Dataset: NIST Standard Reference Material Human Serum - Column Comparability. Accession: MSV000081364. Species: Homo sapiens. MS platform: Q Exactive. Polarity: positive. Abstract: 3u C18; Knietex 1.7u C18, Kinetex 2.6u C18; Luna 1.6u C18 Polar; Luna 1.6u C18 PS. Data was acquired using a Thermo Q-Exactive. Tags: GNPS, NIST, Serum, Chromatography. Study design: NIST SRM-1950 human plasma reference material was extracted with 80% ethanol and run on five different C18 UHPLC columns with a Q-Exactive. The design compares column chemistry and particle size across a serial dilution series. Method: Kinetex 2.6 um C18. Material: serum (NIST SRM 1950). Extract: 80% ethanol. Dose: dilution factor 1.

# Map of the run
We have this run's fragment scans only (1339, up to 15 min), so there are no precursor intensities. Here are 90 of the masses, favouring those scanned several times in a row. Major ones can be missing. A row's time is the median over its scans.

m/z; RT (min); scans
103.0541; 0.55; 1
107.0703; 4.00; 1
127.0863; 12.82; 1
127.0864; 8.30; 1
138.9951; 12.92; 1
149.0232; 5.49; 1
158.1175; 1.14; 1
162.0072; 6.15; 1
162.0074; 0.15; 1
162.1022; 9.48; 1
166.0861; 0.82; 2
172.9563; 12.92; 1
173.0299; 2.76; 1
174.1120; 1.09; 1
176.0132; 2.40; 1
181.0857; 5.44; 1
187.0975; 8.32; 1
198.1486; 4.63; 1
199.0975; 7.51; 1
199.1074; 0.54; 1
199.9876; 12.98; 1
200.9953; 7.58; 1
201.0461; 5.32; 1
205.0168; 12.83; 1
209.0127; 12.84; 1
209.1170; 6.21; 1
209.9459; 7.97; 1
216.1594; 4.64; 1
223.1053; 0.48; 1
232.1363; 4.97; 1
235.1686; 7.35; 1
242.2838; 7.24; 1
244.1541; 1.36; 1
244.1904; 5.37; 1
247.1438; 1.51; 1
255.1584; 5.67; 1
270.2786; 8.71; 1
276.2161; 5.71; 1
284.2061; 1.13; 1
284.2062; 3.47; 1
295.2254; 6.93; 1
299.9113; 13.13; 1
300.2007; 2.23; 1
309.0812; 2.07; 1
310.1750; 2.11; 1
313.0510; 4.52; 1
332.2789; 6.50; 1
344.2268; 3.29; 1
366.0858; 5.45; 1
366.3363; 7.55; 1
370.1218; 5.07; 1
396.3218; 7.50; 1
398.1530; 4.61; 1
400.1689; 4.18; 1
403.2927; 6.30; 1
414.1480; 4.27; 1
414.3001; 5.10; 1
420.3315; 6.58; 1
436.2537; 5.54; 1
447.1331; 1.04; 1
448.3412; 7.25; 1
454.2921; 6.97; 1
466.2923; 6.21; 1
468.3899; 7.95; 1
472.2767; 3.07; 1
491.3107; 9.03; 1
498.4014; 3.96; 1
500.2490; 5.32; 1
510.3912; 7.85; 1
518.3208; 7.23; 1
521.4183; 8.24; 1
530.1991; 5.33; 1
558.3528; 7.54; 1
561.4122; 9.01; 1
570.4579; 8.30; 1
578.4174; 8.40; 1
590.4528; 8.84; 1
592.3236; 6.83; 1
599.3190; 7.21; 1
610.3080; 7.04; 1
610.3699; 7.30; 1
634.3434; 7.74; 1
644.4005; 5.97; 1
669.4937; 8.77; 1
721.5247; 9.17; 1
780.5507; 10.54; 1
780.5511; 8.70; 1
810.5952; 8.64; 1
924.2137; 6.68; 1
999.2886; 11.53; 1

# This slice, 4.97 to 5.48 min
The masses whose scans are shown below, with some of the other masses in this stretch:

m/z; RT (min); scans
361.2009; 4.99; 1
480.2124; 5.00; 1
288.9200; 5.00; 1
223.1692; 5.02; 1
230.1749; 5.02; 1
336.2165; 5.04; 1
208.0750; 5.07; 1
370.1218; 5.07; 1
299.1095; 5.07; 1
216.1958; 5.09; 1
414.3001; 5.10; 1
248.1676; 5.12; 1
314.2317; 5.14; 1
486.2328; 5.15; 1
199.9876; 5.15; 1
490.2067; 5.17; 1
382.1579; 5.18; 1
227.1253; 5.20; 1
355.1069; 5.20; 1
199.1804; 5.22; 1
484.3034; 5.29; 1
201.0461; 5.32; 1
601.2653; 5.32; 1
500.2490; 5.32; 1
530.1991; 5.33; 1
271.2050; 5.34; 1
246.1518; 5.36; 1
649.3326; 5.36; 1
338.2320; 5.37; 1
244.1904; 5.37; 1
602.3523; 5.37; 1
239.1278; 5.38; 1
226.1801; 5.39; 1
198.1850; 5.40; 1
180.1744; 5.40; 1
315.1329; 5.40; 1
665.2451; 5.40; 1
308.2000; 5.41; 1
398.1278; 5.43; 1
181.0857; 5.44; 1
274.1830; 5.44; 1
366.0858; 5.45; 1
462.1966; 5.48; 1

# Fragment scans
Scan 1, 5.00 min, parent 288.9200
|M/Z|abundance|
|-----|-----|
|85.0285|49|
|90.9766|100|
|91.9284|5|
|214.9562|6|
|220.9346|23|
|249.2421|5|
Reads as inorganic or metal-containing ion. A better scan would help confirm this. Confidence 0.73.

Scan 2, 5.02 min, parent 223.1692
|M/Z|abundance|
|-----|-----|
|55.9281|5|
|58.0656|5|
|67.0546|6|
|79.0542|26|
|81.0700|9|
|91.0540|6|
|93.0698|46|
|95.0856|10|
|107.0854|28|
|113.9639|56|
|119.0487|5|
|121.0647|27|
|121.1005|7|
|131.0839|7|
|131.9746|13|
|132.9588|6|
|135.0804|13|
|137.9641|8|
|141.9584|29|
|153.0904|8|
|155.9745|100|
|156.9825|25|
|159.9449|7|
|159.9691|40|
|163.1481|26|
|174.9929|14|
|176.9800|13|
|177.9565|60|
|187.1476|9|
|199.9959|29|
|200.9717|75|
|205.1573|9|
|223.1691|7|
Composition C14H23O2+; not identified further. A better scan would help confirm this. Some main peaks are unassigned, so the spectrum may be mixed.

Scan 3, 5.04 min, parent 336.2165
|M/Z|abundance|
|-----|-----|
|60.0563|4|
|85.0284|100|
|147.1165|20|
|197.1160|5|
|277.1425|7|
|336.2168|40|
Best ion formula, uncertain: C19H30NO4+. Confidence 0.88.
Peak formulas, by exact mass:
- 336.2168: precursor
- 277.1425: C16H21O4+ (loss of C3H9N)
- 147.1165: C11H15+
- 85.0284: C4H5O2+

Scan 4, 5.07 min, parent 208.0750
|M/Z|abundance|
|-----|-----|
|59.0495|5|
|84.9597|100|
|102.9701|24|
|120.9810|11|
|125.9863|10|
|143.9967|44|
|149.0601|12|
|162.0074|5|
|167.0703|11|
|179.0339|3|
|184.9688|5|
Likely calcium adduct ion: CaC8H17O2Na+. Confidence 0.73.

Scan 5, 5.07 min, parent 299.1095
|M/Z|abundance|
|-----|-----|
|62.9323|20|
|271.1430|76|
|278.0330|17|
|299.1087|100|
Composition C12H20NaO7+; not identified further. Another ion of the same compound would help confirm this.

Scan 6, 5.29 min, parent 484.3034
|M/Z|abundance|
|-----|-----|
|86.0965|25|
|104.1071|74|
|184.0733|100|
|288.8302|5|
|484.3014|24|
Tentatively the lipid LPC 14:0;O (C22H46NO8P, [M+H]+). Confidence 0.94.
Peak formulas, by exact mass:
- 484.3014: precursor
- 184.0733: C5H15NO4P+
- 104.1071: C5H14NO+
- 86.0965: C5H12N+

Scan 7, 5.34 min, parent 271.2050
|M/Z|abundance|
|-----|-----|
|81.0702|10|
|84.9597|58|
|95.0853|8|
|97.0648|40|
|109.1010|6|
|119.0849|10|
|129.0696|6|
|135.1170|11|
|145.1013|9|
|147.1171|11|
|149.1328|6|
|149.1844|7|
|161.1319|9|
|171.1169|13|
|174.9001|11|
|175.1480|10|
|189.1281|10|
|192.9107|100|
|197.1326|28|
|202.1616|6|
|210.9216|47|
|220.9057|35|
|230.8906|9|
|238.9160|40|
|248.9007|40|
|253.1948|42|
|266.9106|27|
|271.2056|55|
Best ion formula, uncertain: C19H27O+. Possibly formed in the source. Some main peaks are unassigned, so the spectrum may be mixed.

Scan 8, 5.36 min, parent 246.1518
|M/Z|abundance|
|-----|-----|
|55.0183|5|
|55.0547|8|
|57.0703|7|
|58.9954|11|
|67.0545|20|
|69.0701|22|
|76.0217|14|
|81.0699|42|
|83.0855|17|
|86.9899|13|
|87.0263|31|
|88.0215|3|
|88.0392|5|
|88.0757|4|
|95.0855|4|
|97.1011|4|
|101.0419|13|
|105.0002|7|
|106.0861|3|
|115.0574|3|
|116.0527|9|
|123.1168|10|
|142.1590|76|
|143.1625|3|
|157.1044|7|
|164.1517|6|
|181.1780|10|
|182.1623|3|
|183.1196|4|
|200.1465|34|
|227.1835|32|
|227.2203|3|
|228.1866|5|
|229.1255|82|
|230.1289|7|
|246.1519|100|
Tentatively 2-octyl-1,3-thiazolidine-4-carboxylic acid, CCCCCCCCC1NC(C(=O)O)CS1 (C12H23NO2S, [M+H]+). Confidence 0.70.
Peak formulas, by exact mass:
- 246.1519: precursor
- 229.1255: C12H21O2S+ (loss of NH3)
- 200.1465: C11H22NS+ (loss of CH2O2)
- 183.1196: C11H19S+ (loss of CH5NO2)
- 157.1044: C9H17S+ (loss of C3H7NO2)
- 142.1590: C9H20N+
- 123.1168: C9H15+
- 116.0527: C5H10NS+
- 105.0002: C3H5O2S+
- 101.0419: C5H9S+
- 97.1011: C7H13+
- 95.0855: C7H11+
- 88.0757: C4H10NO+
- 88.0392: C3H6NO2+
- 87.0263: C4H7S+
- 86.9899: C3H3OS+
- 83.0855: C6H11+
- 81.0699: C6H9+
- 76.0217: C2H6NS+
- 69.0701: C5H9+
- 67.0545: C5H7+
- 58.9954: C2H3S+
- 57.0703: C4H9+
- 55.0547: C4H7+
- 55.0183: C3H3O+
Candidates for C12H23NO2S [M+H]+, with the chance of each:
- 2-octyl-1,3-thiazolidine-4-carboxylic acid, CCCCCCCCC1NC(C(=O)O)CS1 0.70
- not listed 0.30

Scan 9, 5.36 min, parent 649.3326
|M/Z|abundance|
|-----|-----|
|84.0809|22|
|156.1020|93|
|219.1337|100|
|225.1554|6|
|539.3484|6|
Low-mass fragments fit 156.1020 C8H14NO2+, 84.0809 C5H10N+. Commonly read as 84.0809 (lysine or pipecolate immonium), though other structures fit. Candidate ion formulas, none certain: C33H49N2O11+, score 0.21.

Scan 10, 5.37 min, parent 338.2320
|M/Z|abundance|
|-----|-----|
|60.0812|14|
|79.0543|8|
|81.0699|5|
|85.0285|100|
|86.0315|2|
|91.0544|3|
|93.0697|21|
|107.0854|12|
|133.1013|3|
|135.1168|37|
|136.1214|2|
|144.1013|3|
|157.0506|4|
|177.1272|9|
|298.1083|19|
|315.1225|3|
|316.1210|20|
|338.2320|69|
Likely formula C19H31NO4 ([M+H]+, ion C19H32NO4+). Confidence 0.77.
Peak formulas, by exact mass:
- 338.2320: precursor
- 177.1272: C12H17O+
- 135.1168: C10H15+
- 107.0854: C8H11+
- 93.0697: C7H9+
- 85.0285: C4H5O2+
- 81.0699: C6H9+
- 79.0543: C6H7+
- 60.0812: C3H10N+

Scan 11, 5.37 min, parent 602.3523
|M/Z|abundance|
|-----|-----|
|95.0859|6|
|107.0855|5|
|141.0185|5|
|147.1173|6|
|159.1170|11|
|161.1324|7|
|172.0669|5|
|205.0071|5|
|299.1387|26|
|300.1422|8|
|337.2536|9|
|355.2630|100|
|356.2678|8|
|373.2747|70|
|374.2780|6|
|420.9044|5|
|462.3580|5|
Best ion formula, uncertain: C30H52NO11+.

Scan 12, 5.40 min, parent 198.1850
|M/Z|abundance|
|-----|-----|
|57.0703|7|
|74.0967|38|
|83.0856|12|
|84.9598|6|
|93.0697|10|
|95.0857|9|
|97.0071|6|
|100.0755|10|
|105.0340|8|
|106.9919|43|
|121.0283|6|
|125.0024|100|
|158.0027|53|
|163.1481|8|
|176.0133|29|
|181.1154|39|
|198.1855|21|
Composition C12H24NO+; not identified further. Another ion of the same compound would help confirm this. Some main peaks are unassigned, so the spectrum may be mixed.

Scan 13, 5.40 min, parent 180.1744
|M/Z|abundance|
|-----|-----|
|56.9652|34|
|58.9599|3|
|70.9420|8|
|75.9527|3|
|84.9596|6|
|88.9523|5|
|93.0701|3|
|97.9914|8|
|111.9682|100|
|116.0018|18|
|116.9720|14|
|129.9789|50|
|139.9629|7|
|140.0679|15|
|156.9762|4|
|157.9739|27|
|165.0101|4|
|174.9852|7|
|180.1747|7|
Composition C12H22N+; not identified further. Possibly formed in the source. Some main peaks are unassigned, so the spectrum may be mixed.

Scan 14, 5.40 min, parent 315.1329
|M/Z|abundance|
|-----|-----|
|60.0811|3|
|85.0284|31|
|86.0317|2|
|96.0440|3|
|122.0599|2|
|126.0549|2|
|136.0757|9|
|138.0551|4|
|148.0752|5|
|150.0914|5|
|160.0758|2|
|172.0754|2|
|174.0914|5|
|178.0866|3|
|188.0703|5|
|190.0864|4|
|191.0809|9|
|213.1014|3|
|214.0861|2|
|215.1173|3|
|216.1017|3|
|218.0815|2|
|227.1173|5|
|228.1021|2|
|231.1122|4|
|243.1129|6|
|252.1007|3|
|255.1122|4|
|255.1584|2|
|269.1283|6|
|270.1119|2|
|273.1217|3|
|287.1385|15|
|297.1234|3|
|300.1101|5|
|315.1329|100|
Best ion formula, uncertain: C17H19N2O4+. A better scan would help confirm this. Confidence 0.65.
Peak formulas, by exact mass:
- 315.1329: precursor
- 300.1101: C16H16N2O4+•
- 297.1234: C17H17N2O3+ (loss of H2O)
- 287.1385: C16H19N2O3+ (loss of CO)
- 270.1119: C16H16NO3+ (loss of CH3NO)
- 269.1283: C16H17N2O2+ (loss of CH2O2)
- 255.1122: C15H15N2O2+ (loss of C2H4O2)
- 252.1007: C16H14NO2+ (loss of CH5NO2)
- 243.1129: C14H15N2O2+ (loss of C3H4O2)
- 231.1122: C13H15N2O2+ (loss of C4H4O2)
- 228.1021: C14H14NO2+ (loss of C3H5NO2)
- 227.1173: C14H15N2O+ (loss of C3H4O3)
- 218.0815: C12H12NO3+ (loss of C5H7NO)
- 216.1017: C13H14NO2+ (loss of C4H5NO2)
- 215.1173: C13H15N2O+
- 214.0861: C13H12NO2+
- 213.1014: C13H13N2O+
- 191.0809: C10H11N2O2+
- 190.0864: C11H12NO2+
- 188.0703: C11H10NO2+
- 178.0866: C10H12NO2+
- 174.0914: C11H12NO+
- 172.0754: C11H10NO+
- 160.0758: C10H10NO+
- 150.0914: C9H12NO+
- 148.0752: C9H10NO+
- 138.0551: C7H8NO2+
- 136.0757: C8H10NO+
- 126.0549: C6H8NO2+
- 122.0599: C7H8NO+
- 96.0440: C5H6NO+
- 85.0284: C4H5O2+
- 60.0811: C3H10N+

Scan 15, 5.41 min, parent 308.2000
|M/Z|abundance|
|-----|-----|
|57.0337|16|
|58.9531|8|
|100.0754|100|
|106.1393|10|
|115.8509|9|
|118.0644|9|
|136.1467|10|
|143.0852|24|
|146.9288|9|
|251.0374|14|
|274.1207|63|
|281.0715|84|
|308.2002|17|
Low-mass fragments fit 143.0852 C11H11+, 100.0754 C5H10NO+, 57.0337 C3H5O+.

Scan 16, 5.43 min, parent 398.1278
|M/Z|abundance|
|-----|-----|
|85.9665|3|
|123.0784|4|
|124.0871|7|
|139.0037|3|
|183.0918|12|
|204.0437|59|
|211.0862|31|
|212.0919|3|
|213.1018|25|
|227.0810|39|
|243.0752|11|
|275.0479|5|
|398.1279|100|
Likely formula C19H19N5O3S ([M+H]+, ion C19H20N5O3S+). Confidence 0.87.
Peak formulas, by exact mass:
- 398.1279: precursor
- 275.0479: C13H11N2O3S+
- 243.0752: C11H9N5O2+•
- 227.0810: C13H11N2O2+
- 124.0871: C6H10N3+
Candidates for C19H19N5O3S [M+H]+, with the chance of each:
- Cc1cc(C)nc(NS(=O)(=O)c2ccc(NC(=O)Nc3ccccc3)cc2)n1 0.49
- not listed 0.51

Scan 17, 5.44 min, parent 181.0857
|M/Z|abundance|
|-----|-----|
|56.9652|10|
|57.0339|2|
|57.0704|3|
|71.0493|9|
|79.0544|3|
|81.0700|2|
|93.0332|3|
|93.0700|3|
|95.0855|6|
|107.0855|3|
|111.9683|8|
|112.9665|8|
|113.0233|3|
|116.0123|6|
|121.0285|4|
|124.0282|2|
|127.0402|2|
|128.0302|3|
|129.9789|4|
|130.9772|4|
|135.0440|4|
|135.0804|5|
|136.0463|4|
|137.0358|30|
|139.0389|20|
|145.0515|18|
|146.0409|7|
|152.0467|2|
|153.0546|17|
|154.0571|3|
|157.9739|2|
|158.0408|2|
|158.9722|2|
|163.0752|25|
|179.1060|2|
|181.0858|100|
Composition C10H13O3+; not identified further.

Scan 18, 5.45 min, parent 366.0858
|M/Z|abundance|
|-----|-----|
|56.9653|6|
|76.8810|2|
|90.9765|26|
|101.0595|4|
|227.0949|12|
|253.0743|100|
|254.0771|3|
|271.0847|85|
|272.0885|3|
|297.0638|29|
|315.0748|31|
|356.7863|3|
Unknown.

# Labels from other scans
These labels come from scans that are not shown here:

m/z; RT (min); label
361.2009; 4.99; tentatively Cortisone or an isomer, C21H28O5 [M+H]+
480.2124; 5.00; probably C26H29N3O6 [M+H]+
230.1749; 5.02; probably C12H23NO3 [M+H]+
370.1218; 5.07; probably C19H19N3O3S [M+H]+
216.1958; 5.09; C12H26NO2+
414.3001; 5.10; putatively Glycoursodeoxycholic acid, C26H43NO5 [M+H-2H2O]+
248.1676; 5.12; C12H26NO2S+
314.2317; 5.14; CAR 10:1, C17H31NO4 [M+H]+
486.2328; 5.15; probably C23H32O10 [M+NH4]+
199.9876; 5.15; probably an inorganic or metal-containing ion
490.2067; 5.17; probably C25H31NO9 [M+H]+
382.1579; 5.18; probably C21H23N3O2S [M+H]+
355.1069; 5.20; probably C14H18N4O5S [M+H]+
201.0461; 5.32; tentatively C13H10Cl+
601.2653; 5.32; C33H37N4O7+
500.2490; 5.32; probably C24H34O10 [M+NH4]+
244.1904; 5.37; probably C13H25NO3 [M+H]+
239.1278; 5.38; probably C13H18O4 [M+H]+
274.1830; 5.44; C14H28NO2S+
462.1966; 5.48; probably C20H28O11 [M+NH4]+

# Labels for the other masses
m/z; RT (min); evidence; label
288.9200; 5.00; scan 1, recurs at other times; probably an inorganic or metal-containing ion (perhaps background, or a peak's tail)
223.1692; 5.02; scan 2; probably C14H23O2+ (the spectrum may be mixed)
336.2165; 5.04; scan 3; tentatively C19H30NO4+
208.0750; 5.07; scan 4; probably a calcium adduct ion
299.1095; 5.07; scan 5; probably C12H20NaO7+
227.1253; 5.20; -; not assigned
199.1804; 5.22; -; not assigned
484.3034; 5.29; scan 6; tentatively LPC 14:0;O, C22H46NO8P [M+H]+
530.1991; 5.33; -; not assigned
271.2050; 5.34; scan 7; tentatively C19H27O+ (the spectrum may be mixed)
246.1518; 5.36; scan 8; tentatively 2-octyl-1,3-thiazolidine-4-carboxylic acid, C12H23NO2S [M+H]+
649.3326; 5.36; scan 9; not assigned
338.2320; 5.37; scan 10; probably C19H31NO4 [M+H]+
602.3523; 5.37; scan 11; tentatively C30H52NO11+
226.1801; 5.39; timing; probably [M+H-H2O]+ of the molecule that gives 244.1904 (C13H25NO3)
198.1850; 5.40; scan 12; probably C12H24NO+ (the spectrum may be mixed)
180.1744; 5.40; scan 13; probably C12H22N+ (the spectrum may be mixed)
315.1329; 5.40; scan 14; tentatively C17H19N2O4+
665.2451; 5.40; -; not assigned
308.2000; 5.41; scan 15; not assigned
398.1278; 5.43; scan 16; probably C19H19N5O3S [M+H]+
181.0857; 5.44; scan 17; probably C10H13O3+
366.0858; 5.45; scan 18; not assigned

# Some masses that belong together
- At 5.37 min, 2 masses probably come from one molecule, C13H25NO3: 244.1904 [M+H]+ and 226.1801 [M+H-H2O]+.